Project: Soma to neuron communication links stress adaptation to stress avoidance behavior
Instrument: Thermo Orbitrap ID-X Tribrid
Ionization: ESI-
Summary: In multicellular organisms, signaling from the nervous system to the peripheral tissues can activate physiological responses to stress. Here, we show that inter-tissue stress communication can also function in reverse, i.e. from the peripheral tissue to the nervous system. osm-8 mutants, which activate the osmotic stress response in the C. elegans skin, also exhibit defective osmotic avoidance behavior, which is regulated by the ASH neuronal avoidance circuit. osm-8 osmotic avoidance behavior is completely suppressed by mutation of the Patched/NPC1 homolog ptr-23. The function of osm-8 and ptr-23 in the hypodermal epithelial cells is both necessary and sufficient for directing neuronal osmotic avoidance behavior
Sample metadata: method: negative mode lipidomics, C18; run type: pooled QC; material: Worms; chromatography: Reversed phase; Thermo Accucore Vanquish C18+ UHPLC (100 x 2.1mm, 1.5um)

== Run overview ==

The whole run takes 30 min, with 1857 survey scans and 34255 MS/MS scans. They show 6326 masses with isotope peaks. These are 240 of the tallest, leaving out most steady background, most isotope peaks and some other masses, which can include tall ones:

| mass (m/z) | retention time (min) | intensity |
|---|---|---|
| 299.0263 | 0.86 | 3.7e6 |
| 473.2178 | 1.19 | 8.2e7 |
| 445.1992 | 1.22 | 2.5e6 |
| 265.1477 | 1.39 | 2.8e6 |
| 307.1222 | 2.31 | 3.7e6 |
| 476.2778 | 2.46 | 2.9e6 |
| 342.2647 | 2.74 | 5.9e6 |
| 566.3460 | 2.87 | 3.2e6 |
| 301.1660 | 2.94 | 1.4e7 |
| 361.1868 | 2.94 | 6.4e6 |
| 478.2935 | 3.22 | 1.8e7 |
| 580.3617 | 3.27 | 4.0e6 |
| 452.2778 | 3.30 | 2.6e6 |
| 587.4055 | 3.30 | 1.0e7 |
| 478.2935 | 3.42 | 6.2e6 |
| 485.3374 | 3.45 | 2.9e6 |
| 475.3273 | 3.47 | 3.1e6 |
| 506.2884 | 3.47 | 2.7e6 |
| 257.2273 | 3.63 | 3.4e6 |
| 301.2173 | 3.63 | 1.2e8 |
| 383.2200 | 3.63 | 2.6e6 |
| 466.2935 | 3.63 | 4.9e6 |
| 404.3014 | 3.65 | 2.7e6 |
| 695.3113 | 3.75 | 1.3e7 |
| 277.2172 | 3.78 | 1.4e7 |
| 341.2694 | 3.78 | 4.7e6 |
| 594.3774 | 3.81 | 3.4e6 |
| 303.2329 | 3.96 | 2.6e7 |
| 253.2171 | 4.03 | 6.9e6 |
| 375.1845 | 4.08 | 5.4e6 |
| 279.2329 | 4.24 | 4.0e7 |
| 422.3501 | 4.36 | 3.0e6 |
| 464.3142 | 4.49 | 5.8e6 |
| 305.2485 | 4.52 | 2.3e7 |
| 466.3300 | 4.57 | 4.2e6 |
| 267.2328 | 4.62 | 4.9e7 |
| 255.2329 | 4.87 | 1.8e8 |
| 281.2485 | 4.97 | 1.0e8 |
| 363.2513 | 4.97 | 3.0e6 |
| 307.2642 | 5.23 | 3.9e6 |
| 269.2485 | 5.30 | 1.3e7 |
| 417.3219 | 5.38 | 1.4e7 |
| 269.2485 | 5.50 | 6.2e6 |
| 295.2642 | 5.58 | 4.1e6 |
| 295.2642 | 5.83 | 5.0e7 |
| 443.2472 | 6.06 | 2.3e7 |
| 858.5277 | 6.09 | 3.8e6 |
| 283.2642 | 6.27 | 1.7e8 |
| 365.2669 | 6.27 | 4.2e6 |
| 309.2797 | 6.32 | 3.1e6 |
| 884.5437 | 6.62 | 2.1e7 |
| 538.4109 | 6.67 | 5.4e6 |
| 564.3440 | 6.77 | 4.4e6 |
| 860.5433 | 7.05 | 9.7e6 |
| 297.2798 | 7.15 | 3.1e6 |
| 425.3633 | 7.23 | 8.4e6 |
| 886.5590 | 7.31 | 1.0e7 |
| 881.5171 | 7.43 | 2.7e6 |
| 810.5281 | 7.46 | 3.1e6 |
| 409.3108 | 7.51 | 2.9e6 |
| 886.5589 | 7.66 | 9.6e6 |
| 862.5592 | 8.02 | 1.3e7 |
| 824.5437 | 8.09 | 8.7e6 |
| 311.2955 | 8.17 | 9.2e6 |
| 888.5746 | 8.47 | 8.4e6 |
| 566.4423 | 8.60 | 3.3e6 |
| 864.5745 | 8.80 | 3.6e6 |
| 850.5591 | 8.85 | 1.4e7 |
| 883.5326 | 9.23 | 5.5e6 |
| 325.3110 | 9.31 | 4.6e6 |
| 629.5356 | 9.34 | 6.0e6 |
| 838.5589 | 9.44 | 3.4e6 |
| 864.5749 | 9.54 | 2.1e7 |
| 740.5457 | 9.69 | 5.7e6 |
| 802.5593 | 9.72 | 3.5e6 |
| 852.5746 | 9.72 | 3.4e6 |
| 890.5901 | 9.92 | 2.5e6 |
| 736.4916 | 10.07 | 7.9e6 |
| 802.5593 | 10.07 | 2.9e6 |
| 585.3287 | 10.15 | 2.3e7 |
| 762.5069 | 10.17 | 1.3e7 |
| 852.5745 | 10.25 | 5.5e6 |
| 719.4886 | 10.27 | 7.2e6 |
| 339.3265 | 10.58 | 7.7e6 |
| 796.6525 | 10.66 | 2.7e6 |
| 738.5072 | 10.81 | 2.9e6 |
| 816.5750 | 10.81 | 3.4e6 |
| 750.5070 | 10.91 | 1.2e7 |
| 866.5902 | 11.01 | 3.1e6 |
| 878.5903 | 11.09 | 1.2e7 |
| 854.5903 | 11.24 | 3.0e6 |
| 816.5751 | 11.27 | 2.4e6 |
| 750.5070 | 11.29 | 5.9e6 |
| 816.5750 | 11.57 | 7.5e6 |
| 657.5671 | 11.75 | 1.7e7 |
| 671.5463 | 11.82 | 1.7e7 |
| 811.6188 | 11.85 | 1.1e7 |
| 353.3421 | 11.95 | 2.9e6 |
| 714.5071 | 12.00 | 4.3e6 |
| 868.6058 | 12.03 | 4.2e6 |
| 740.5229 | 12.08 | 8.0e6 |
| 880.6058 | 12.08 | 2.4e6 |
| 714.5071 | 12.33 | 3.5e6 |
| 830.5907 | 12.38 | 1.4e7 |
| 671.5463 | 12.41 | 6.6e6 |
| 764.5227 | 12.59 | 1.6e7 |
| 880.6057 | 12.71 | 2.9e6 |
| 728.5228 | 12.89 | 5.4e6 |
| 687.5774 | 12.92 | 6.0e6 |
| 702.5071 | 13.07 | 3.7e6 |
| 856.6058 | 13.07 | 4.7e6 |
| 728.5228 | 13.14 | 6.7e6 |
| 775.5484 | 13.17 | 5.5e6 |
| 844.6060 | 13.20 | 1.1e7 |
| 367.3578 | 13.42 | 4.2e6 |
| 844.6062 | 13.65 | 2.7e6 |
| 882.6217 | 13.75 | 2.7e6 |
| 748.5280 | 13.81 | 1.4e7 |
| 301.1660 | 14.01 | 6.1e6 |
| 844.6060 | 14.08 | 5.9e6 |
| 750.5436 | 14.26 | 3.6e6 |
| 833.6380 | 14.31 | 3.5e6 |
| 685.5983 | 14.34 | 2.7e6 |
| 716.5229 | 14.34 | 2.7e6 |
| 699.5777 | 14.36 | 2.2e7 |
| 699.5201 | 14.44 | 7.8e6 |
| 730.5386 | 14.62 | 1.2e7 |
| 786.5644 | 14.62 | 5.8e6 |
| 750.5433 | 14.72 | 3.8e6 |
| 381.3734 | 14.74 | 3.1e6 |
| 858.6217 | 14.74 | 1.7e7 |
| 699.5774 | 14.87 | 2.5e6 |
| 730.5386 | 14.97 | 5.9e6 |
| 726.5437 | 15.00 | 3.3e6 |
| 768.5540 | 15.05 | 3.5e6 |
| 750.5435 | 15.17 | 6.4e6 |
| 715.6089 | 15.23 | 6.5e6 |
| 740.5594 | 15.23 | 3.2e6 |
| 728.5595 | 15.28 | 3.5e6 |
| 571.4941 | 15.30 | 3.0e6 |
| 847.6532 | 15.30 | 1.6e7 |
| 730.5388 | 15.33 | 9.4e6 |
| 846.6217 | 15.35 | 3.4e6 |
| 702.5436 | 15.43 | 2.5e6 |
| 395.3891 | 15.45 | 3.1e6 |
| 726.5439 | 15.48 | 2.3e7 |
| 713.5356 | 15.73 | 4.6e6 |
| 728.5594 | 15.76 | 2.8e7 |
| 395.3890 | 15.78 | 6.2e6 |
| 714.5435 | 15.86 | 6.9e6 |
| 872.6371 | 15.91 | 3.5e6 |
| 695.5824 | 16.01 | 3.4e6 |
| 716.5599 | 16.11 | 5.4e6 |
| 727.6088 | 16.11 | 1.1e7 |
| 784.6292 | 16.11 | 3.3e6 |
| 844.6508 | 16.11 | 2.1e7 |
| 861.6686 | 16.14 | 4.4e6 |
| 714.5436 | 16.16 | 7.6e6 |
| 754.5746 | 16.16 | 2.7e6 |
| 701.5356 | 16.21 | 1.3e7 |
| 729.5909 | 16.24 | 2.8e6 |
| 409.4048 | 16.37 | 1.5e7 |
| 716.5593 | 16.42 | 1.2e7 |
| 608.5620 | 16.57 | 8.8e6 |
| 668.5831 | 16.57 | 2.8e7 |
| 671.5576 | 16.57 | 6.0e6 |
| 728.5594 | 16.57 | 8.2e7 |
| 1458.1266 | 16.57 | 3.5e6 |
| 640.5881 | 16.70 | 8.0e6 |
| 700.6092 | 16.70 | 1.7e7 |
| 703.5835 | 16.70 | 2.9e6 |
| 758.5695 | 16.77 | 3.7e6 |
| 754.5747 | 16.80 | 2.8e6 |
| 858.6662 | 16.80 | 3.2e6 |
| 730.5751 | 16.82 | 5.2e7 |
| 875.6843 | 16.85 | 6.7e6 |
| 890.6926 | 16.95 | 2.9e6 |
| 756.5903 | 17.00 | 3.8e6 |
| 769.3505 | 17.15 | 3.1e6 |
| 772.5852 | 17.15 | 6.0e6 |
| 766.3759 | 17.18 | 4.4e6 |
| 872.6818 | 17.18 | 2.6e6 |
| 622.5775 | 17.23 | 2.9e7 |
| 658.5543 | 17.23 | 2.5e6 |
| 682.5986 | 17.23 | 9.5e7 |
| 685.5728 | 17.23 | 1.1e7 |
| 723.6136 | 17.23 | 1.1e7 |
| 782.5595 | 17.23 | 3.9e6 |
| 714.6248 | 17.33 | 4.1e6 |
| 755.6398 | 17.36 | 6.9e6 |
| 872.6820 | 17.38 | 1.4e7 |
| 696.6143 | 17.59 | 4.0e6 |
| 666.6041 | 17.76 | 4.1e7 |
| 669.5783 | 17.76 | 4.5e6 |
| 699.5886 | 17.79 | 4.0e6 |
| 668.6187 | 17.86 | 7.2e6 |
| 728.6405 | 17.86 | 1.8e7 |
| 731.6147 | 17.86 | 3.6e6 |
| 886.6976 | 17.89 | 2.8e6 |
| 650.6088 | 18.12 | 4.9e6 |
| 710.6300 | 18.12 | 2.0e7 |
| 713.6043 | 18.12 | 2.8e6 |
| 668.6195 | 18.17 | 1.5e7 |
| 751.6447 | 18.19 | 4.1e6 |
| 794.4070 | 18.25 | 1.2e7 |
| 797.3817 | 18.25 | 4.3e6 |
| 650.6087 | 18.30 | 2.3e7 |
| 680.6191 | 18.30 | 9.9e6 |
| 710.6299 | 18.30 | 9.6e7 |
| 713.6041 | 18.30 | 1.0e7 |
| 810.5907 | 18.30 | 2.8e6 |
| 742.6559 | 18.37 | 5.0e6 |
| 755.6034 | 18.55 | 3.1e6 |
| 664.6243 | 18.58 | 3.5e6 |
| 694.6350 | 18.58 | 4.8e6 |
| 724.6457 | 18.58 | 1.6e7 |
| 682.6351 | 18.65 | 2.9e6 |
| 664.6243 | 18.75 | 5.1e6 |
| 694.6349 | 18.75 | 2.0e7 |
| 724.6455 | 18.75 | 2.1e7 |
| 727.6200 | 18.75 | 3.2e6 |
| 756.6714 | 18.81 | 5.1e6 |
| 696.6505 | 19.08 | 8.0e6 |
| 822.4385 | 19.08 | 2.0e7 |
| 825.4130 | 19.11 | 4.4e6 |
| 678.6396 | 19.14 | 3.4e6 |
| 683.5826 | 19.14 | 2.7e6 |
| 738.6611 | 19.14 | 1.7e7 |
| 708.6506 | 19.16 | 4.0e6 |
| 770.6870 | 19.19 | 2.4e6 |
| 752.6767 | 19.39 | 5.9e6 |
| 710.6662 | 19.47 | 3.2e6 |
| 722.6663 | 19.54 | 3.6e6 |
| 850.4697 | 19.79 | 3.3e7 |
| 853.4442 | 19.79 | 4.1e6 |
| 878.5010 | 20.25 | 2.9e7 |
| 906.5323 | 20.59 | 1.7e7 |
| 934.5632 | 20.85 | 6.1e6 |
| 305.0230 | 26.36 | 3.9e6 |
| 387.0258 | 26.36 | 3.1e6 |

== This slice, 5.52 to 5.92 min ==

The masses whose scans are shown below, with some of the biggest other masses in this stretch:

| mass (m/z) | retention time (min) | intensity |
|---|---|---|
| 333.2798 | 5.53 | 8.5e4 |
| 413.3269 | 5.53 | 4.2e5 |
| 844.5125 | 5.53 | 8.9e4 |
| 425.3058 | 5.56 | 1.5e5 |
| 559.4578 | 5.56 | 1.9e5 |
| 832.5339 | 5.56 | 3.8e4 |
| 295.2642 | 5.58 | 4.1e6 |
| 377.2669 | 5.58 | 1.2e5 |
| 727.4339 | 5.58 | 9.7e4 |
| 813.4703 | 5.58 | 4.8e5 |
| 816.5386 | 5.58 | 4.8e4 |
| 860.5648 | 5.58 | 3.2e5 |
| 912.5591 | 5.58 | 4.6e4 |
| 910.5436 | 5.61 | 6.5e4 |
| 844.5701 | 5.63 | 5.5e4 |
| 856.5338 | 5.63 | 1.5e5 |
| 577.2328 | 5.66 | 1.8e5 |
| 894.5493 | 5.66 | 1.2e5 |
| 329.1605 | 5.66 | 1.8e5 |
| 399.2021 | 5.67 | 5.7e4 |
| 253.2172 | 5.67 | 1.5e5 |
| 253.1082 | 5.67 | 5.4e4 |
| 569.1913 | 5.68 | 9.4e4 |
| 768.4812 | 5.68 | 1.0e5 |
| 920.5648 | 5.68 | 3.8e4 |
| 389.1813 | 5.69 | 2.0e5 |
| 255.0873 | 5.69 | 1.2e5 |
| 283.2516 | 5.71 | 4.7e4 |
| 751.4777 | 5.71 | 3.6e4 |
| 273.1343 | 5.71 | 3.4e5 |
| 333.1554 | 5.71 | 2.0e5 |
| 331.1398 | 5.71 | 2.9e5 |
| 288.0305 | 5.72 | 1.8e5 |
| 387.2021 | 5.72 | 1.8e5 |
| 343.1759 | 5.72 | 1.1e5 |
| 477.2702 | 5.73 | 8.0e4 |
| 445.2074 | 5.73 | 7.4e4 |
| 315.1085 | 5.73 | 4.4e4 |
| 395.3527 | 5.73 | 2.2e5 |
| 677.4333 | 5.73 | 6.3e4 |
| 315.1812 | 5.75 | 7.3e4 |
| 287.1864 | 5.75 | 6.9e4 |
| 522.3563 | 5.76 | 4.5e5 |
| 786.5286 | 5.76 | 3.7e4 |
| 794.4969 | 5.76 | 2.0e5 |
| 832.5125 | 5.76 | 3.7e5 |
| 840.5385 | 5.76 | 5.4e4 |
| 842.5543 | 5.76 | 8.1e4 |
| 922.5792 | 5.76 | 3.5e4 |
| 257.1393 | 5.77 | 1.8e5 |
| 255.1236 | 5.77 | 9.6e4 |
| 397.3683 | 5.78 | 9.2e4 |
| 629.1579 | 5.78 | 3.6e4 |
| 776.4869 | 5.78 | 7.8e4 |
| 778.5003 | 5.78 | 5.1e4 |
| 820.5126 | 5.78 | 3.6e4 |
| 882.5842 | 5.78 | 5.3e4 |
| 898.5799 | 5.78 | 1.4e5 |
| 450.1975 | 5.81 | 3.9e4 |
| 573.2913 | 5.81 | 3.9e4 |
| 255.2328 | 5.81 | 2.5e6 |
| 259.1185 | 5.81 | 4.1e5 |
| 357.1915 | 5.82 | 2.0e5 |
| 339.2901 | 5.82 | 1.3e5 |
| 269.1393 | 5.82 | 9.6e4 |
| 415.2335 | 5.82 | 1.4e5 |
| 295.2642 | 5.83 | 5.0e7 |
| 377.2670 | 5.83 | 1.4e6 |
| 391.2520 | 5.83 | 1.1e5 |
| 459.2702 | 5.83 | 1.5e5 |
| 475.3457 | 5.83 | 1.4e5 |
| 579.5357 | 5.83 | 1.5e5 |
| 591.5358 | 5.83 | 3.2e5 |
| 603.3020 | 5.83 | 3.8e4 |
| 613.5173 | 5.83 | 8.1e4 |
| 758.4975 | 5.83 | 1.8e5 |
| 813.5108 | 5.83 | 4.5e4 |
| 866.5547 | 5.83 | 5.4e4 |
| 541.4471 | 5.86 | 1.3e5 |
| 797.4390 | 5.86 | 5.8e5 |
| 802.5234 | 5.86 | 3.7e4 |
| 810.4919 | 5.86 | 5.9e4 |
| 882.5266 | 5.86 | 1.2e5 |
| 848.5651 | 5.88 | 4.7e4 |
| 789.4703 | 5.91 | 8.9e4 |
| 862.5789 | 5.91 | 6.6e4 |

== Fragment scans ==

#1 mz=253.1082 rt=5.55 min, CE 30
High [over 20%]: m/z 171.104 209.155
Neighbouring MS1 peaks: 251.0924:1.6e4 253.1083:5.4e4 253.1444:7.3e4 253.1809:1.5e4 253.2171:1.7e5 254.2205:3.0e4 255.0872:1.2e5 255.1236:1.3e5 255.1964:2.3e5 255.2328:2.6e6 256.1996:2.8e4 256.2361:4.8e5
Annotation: Best ion formula, uncertain: C13H17O5-. Another ion of the same compound would help confirm this. The spectrum may be mixed.

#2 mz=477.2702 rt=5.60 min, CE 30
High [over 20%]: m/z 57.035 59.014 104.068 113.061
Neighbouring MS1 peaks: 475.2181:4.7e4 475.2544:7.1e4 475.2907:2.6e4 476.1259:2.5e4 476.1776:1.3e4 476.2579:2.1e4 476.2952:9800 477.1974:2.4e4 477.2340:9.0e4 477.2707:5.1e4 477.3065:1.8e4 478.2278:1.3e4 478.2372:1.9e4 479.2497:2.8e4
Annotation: Best ion formula, uncertain: C23H41O10-. This scan alone may not settle the call. Confidence 0.84. The spectrum may be mixed.
Peak formulas, by exact mass:
- m/z 113.061 C6H9O2-
- m/z 59.014 C2H3O2-
- m/z 57.035 C3H5O-

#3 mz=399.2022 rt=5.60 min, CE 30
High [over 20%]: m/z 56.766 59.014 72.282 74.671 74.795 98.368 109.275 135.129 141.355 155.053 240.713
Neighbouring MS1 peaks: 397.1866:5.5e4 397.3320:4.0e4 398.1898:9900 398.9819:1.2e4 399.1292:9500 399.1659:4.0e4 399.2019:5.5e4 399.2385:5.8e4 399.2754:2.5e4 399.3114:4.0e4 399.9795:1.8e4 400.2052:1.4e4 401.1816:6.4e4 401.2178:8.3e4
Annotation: Best ion formula, uncertain: C20H31O8-. This scan alone may not settle the call. Much of the strong signal is not assigned to this ion. The spectrum may be mixed.

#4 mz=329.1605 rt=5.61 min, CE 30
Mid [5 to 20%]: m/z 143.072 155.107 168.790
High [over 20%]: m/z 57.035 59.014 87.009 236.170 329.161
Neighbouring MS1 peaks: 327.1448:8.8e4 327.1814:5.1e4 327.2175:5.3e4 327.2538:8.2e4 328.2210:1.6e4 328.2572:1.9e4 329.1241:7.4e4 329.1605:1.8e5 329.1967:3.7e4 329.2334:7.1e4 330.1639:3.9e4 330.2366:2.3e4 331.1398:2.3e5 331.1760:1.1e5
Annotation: Best ion formula, uncertain: C16H25O7-. This scan alone may not settle the call. Confidence 0.81. The spectrum may be mixed.
Peak formulas, by exact mass:
- m/z 329.161 precursor
- m/z 155.107 C9H15O2- loss of C7H10O5
- m/z 143.072 C7H11O3- loss of C9H14O4
- m/z 87.009 C3H3O3-
- m/z 59.014 C2H3O2-
- m/z 57.035 C3H5O-

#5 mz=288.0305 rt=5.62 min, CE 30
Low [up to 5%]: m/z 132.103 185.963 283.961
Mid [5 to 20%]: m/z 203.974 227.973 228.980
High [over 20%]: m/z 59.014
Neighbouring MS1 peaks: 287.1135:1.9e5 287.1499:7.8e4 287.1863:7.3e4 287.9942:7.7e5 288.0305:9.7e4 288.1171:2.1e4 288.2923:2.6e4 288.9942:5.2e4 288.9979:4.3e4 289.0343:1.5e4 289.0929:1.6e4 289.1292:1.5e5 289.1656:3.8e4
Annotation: Candidate ion formulas, none certain: C11H12Cl2N3O2- 0.13. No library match. The spectrum may be mixed.

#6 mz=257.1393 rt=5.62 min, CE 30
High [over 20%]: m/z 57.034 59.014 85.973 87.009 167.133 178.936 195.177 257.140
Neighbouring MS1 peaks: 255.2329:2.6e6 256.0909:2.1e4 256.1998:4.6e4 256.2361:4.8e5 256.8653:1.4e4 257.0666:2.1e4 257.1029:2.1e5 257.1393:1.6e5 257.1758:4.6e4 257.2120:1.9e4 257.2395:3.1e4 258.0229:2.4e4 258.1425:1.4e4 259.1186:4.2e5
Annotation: Best ion formula, uncertain: C13H21O5-. Confidence 0.75. The spectrum may be mixed.
Peak formulas, by exact mass:
- m/z 257.140 precursor
- m/z 87.009 C3H3O3- loss of C10H18O2
- m/z 59.014 C2H3O2- loss of C11H18O3
- m/z 57.034 C3H5O-

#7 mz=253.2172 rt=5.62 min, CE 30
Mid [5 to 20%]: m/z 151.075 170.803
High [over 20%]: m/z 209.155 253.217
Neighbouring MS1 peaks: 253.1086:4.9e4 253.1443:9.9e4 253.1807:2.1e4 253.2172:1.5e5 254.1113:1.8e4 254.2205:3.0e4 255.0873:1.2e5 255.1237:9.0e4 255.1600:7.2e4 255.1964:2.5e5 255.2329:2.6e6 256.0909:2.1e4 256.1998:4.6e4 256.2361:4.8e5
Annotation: C16H29O2-; most likely C16H30O2 as [M-H]-. No structure assigned. Confidence 0.81. The spectrum may be mixed.
Peak formulas, by exact mass:
- m/z 253.217 precursor
- m/z 209.155 C13H21O2- loss of C3H8

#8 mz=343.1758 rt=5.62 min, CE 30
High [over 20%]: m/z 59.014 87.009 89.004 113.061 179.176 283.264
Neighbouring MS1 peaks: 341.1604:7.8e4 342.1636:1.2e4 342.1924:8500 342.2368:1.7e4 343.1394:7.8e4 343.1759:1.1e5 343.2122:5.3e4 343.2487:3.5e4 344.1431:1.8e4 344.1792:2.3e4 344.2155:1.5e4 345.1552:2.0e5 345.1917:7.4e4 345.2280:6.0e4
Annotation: Composition C17H27O7-; not identified further. This scan alone may not settle the call. Confidence 0.92. The spectrum may be mixed.
Peak formulas, by exact mass:
- m/z 113.061 C6H9O2-
- m/z 87.009 C3H3O3-
- m/z 59.014 C2H3O2-

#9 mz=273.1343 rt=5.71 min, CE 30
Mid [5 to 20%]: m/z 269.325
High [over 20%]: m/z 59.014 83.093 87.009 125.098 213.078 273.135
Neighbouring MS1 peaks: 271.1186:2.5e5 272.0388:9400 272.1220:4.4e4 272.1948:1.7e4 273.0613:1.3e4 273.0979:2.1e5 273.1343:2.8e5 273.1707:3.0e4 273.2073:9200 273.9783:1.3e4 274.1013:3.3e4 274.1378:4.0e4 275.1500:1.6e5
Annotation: Composition C13H21O6-; not identified further. Confidence 0.99.
Peak formulas, by exact mass:
- m/z 273.135 precursor
- m/z 213.078 C10H13O5- loss of C3H8O
- m/z 125.098 C8H13O- loss of C5H8O5
- m/z 87.009 C3H3O3- loss of C10H18O3
- m/z 59.014 C2H3O2-

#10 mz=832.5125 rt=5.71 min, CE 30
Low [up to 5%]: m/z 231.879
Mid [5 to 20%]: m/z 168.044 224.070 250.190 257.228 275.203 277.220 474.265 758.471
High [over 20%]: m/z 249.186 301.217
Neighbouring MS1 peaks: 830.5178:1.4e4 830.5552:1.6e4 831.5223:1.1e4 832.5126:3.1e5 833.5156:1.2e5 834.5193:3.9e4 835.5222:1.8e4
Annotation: C46H75NO10P-; most likely C44H72NO8P as [M+CH3COO]-. No structure assigned. Confidence 0.98. Likely class: Glycerophospholipids.
Peak formulas, by exact mass:
- m/z 301.217 C20H29O2-
- m/z 257.228 C19H29-
- m/z 249.186 C16H25O2-
- m/z 224.070 C7H15NO5P-
- m/z 168.044 C4H11NO4P-

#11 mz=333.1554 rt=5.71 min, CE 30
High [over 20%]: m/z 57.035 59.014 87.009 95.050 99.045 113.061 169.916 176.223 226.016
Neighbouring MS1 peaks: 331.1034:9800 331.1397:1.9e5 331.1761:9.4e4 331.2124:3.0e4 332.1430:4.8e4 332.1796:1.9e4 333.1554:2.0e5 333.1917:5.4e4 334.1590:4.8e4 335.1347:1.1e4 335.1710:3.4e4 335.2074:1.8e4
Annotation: Composition C15H25O8-; not identified further. Confidence 0.98.
Peak formulas, by exact mass:
- m/z 113.061 C6H9O2-
- m/z 99.045 C5H7O2-
- m/z 95.050 C6H7O-
- m/z 87.009 C3H3O3-
- m/z 59.014 C2H3O2-
- m/z 57.035 C3H5O-

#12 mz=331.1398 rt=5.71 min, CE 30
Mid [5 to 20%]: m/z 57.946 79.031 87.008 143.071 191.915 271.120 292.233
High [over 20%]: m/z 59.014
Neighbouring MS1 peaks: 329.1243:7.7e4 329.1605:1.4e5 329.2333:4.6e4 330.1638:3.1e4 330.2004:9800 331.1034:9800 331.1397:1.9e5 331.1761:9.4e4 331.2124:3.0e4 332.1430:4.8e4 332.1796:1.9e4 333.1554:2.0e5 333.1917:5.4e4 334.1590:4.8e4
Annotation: Composition C15H23O8-; not identified further. Confidence 0.99.
Peak formulas, by exact mass:
- m/z 143.071 C7H11O3- loss of C8H12O5
- m/z 87.008 C3H3O3-
- m/z 59.014 C2H3O2-

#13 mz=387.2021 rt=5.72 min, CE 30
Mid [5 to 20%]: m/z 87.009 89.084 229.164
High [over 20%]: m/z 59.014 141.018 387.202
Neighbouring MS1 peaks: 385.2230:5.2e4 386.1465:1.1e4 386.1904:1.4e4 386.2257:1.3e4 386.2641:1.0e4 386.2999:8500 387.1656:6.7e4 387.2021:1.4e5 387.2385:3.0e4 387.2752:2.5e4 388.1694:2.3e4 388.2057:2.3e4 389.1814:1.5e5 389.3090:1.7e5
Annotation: Composition C19H31O8-; not identified further. Confidence 0.93.
Peak formulas, by exact mass:
- m/z 387.202 precursor
- m/z 87.009 C3H3O3-
- m/z 59.014 C2H3O2-

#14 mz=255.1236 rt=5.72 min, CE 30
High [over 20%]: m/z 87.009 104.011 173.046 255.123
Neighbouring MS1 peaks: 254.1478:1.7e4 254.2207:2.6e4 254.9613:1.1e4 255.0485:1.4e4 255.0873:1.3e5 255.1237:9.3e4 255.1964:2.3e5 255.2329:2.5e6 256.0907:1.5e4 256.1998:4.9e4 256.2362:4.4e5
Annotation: Composition C13H19O5-; not identified further. Confidence 0.92.
Peak formulas, by exact mass:
- m/z 255.123 precursor
- m/z 173.046 C7H9O5- loss of C6H10
- m/z 87.009 C3H3O3- loss of C10H16O2

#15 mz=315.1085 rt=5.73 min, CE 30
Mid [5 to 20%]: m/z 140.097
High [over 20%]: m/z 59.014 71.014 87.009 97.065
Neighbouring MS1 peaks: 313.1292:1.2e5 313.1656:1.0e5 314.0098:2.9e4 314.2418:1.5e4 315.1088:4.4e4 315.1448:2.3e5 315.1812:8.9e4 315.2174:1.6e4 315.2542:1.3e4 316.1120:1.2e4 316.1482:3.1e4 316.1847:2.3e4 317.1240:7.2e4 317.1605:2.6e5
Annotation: Composition C14H19O8-; not identified further. Confidence 0.95.
Peak formulas, by exact mass:
- m/z 97.065 C6H9O-
- m/z 87.009 C3H3O3-
- m/z 71.014 C3H3O2-
- m/z 59.014 C2H3O2-

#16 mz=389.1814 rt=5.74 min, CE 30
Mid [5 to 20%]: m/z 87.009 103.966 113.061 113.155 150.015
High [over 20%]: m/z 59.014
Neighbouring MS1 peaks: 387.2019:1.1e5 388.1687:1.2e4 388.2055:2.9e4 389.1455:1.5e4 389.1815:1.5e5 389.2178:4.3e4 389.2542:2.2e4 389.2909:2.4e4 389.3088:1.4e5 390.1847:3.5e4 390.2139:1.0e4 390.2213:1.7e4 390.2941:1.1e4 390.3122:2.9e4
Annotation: Composition C18H29O9-; not identified further. Confidence 0.98.
Peak formulas, by exact mass:
- m/z 113.061 C6H9O2-
- m/z 87.009 C3H3O3-
- m/z 59.014 C2H3O2-

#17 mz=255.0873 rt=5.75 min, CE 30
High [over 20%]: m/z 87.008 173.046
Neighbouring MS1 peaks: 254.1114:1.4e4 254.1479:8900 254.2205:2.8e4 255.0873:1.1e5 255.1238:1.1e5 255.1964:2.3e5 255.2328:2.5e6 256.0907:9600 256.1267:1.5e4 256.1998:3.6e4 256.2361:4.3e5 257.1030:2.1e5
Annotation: Composition C12H15O6-; not identified further. Confidence 0.97.
Peak formulas, by exact mass:
- m/z 173.046 C7H9O5- loss of C5H6O
- m/z 87.008 C3H3O3- loss of C9H12O3

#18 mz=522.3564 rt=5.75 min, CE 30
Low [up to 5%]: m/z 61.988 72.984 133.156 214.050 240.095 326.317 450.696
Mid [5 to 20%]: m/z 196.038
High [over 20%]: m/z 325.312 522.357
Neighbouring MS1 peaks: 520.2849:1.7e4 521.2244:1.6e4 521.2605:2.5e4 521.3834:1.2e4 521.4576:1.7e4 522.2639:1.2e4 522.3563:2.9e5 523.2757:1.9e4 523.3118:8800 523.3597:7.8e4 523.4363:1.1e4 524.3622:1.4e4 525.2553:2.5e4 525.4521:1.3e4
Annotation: Level 3: LPE 21:0 | C26H54NO7P | [M-H]-. The spectrum gives chain length, not branching or attachment site.
Peak formulas, by exact mass:
- m/z 522.357 precursor
- m/z 325.312 C21H41O2- loss of C5H12NO5P
- m/z 196.038 C5H11NO5P-

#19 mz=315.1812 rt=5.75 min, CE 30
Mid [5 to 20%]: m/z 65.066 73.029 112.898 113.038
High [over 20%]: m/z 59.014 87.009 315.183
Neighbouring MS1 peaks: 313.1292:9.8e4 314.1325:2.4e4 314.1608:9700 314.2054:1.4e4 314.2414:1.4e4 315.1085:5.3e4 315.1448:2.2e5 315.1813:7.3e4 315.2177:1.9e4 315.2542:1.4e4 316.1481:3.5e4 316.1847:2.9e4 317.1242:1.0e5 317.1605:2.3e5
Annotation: Composition C16H27O6-; not identified further. Confidence 0.99.
Peak formulas, by exact mass:
- m/z 315.183 precursor
- m/z 87.009 C3H3O3-
- m/z 73.029 C3H5O2-
- m/z 59.014 C2H3O2-

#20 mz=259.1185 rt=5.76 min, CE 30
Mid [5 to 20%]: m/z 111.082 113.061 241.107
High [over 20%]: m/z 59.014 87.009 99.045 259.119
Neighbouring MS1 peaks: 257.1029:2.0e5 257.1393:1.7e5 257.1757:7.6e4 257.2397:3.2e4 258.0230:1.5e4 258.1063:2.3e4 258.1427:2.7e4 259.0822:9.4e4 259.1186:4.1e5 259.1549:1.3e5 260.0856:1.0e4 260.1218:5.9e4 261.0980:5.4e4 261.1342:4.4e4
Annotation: Composition C12H19O6-; not identified further. Confidence 1.00.
Peak formulas, by exact mass:
- m/z 259.119 precursor
- m/z 241.107 C12H17O5- loss of H2O
- m/z 113.061 C6H9O2- loss of C6H10O4
- m/z 111.082 C7H11O- loss of C5H8O5
- m/z 99.045 C5H7O2- loss of C7H12O4
- m/z 87.009 C3H3O3- loss of C9H16O3
- m/z 59.014 C2H3O2-

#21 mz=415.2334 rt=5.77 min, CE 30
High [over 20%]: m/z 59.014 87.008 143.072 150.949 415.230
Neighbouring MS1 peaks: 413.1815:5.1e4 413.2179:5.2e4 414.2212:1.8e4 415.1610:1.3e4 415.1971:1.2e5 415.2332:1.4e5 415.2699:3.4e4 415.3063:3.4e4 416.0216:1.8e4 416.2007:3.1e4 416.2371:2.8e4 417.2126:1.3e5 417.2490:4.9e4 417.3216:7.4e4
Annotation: Composition C21H35O8-; not identified further. Confidence 0.98.
Peak formulas, by exact mass:
- m/z 415.230 precursor
- m/z 143.072 C7H11O3-
- m/z 87.008 C3H3O3-
- m/z 59.014 C2H3O2-

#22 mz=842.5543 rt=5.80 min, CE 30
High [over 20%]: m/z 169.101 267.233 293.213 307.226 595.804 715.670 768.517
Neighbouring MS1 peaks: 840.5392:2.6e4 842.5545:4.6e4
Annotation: Composition C45H81NO11P-; not identified further. Confidence 0.91. Likely class: Glycerophospholipids.
Peak formulas, by exact mass:
- m/z 768.517 C42H75NO9P- loss of C3H6O2
- m/z 267.233 C17H31O2-

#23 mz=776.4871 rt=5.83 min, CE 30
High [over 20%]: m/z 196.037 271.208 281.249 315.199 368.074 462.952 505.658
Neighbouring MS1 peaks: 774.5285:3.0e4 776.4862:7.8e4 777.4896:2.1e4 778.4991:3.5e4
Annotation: Best ion formula, uncertain: C43H71NO9P-. Another ion of the same compound would help confirm this. Confidence 0.52.
Peak formulas, by exact mass:
- m/z 315.199 C23H25N-•
- m/z 281.249 C18H33O2-
- m/z 271.208 C19H27O-

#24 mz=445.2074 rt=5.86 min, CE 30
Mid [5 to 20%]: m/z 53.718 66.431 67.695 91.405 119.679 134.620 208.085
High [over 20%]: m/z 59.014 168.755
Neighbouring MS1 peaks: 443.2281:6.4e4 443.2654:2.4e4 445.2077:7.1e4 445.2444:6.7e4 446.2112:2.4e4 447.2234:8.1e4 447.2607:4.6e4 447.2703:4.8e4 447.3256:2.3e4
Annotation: Best ion formula, uncertain: C21H33O10-. This scan alone may not settle the call. Much of the strong signal is not assigned to this ion.

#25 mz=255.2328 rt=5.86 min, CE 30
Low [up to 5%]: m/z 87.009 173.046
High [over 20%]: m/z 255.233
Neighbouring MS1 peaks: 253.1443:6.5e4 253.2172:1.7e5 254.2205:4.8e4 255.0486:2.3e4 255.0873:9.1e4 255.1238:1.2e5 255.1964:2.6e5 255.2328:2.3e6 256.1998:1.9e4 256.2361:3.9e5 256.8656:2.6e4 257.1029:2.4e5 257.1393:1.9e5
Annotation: Best ion formula, uncertain: C16H31O2-. This scan alone may not settle the call.

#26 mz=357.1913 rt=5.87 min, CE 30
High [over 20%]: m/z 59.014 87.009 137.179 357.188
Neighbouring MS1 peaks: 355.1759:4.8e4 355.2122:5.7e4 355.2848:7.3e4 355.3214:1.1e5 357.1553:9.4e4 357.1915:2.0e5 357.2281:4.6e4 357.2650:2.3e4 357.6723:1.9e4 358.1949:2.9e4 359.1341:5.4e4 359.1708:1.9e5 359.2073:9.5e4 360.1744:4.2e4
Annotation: Best ion formula, uncertain: C18H29O7-. Confidence 0.90.
Peak formulas, by exact mass:
- m/z 357.188 precursor
- m/z 87.009 C3H3O3-
- m/z 59.014 C2H3O2-

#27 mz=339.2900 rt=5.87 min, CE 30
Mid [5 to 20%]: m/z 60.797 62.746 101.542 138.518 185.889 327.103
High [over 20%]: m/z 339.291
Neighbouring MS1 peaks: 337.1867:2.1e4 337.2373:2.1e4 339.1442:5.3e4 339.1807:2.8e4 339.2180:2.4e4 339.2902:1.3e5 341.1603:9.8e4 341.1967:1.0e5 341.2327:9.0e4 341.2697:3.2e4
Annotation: Best ion formula, uncertain: C21H39O3-. This scan alone may not settle the call.

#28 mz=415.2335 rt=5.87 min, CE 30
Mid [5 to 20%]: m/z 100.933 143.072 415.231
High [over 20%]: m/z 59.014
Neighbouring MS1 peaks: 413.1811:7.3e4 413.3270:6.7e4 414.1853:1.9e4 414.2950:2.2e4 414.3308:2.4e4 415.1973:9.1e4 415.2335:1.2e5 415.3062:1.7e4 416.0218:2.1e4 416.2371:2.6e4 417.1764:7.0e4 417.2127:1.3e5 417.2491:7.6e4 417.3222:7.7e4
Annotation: Best ion formula, uncertain: C21H35O8-. Confidence 0.85. The spectrum may be mixed.
Peak formulas, by exact mass:
- m/z 415.231 precursor
- m/z 143.072 C7H11O3-
- m/z 59.014 C2H3O2-

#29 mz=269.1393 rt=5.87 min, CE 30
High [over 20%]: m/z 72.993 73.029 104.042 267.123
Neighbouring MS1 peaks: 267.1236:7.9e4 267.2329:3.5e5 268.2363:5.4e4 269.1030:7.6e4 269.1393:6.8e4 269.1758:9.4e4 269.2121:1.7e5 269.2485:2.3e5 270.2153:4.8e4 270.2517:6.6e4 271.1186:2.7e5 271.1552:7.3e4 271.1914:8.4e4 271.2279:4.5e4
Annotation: Best ion formula, uncertain: C14H21O5-. Confidence 0.64. The spectrum may be mixed.
Peak formulas, by exact mass:
- m/z 73.029 C3H5O2- loss of C11H16O3
- m/z 72.993 C2HO3- loss of C12H20O2

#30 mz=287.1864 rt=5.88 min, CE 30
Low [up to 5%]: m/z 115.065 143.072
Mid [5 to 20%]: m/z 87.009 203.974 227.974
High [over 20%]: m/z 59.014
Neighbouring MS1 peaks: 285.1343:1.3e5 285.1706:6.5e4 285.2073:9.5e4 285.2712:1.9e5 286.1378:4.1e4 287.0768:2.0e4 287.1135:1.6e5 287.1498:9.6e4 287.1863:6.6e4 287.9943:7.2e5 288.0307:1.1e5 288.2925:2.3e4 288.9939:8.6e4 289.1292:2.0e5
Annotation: Best ion formula, uncertain: C15H27O5-. Another ion of the same compound would help confirm this. Confidence 0.86. The spectrum may be mixed.
Peak formulas, by exact mass:
- m/z 87.009 C3H3O3-
- m/z 59.014 C2H3O2-

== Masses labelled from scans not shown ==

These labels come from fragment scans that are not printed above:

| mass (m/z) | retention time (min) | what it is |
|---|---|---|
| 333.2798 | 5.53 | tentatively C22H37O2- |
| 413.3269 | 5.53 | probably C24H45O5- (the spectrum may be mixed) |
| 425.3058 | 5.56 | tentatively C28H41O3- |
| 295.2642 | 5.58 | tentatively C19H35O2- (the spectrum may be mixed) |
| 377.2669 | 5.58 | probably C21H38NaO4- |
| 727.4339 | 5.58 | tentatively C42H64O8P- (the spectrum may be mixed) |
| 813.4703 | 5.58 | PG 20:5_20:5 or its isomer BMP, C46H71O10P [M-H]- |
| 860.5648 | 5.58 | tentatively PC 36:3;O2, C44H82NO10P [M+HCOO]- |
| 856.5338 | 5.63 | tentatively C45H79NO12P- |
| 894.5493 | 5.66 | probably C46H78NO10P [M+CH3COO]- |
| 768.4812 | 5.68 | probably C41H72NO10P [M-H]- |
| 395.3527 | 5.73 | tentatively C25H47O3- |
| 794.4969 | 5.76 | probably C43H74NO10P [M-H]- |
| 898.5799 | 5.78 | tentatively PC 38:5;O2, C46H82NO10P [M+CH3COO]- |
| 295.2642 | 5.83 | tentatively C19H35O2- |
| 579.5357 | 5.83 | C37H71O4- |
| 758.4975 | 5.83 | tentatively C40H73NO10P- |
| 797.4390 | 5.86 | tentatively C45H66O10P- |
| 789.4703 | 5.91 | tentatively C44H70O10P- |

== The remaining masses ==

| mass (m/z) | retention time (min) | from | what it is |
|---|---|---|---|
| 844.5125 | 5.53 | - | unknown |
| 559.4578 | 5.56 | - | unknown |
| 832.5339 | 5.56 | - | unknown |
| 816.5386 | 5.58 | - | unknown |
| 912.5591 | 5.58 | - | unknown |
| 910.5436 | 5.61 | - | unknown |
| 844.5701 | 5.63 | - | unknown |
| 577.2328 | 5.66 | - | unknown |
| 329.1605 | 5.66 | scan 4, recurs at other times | tentatively C16H25O7- (the spectrum may be mixed) (perhaps background, or a peak's tail) |
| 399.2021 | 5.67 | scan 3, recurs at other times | tentatively C20H31O8- (the spectrum may be mixed) (perhaps background, or a peak's tail) |
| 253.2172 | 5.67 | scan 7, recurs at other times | probably C16H30O2 [M-H]- (the spectrum may be mixed) (perhaps background, or a peak's tail) |
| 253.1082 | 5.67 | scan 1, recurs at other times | tentatively C13H17O5- (the spectrum may be mixed) (perhaps background, or a peak's tail) |
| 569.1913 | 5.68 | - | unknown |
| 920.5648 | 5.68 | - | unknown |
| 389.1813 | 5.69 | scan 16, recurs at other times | C18H29O9- (perhaps background, or a peak's tail) |
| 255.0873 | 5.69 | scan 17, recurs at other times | C12H15O6- (perhaps background, or a peak's tail) |
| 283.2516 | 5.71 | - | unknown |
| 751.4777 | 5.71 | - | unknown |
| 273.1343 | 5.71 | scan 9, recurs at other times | C13H21O6- (perhaps background, or a peak's tail) |
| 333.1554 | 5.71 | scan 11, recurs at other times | C15H25O8- (perhaps background, or a peak's tail) |
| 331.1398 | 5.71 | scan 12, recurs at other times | C15H23O8- (perhaps background, or a peak's tail) |
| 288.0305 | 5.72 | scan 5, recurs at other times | unknown (perhaps background, or a peak's tail) |
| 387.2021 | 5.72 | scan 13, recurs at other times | C19H31O8- (perhaps background, or a peak's tail) |
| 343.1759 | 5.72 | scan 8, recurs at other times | probably C17H27O7- (the spectrum may be mixed) (perhaps background, or a peak's tail) |
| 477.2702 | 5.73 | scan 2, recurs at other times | tentatively C23H41O10- (the spectrum may be mixed) (perhaps background, or a peak's tail) |
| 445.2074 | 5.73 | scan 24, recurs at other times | tentatively C21H33O10- (the spectrum may be mixed) (perhaps background, or a peak's tail) |
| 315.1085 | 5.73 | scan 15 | C14H19O8- |
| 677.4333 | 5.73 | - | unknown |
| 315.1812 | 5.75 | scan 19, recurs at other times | C16H27O6- (perhaps background, or a peak's tail) |
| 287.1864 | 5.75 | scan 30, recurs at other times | tentatively C15H27O5- (the spectrum may be mixed) (perhaps background, or a peak's tail) |
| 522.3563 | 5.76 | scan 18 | LPE 21:0, C26H54NO7P [M-H]- |
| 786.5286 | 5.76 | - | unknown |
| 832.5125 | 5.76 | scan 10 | probably C44H72NO8P [M+CH3COO]- |
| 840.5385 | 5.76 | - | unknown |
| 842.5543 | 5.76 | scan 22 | C45H81NO11P- |
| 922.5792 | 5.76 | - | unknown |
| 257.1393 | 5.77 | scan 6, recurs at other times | tentatively C13H21O5- (the spectrum may be mixed) (perhaps background, or a peak's tail) |
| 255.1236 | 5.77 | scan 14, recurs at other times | C13H19O5- (perhaps background, or a peak's tail) |
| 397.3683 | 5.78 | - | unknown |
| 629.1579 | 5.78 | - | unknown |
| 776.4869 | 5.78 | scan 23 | tentatively C43H71NO9P- |
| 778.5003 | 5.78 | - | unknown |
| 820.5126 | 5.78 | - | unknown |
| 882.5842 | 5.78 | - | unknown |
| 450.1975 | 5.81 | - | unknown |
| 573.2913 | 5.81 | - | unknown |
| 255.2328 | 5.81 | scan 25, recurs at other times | tentatively C16H31O2- (perhaps background, or a peak's tail) |
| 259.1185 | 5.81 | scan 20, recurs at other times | C12H19O6- (perhaps background, or a peak's tail) |
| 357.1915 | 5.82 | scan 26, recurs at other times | tentatively C18H29O7- (perhaps background, or a peak's tail) |
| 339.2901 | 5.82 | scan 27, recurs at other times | tentatively C21H39O3- (perhaps background, or a peak's tail) |
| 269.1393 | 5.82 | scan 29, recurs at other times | tentatively C14H21O5- (the spectrum may be mixed) (perhaps background, or a peak's tail) |
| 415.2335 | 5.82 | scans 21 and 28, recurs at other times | C21H35O8- (perhaps background, or a peak's tail) |
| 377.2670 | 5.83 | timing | probably [M-H+CH3COONa]- of the molecule that gives 295.2642 (tentatively C19H36O2) |
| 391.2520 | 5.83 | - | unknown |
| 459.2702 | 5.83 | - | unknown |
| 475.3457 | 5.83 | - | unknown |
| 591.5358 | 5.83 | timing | probably [2M-H]- of the molecule that gives 295.2642 (tentatively C19H36O2) |
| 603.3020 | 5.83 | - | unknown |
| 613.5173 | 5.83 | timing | probably [2M+Na-2H]- of the molecule that gives 295.2642 (tentatively C19H36O2) |
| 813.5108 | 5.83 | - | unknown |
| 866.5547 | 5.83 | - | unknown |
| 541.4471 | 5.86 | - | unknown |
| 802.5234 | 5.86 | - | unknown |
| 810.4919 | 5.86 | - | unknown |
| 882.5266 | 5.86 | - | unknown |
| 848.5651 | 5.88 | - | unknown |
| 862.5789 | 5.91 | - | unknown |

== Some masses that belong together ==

- At 5.83 min, 4 masses probably come from one molecule, C19H36O2: 295.2642 [M-H]-, 377.2670 [M-H+CH3COONa]-, 591.5358 [2M-H]- and 613.5173 [2M+Na-2H]-.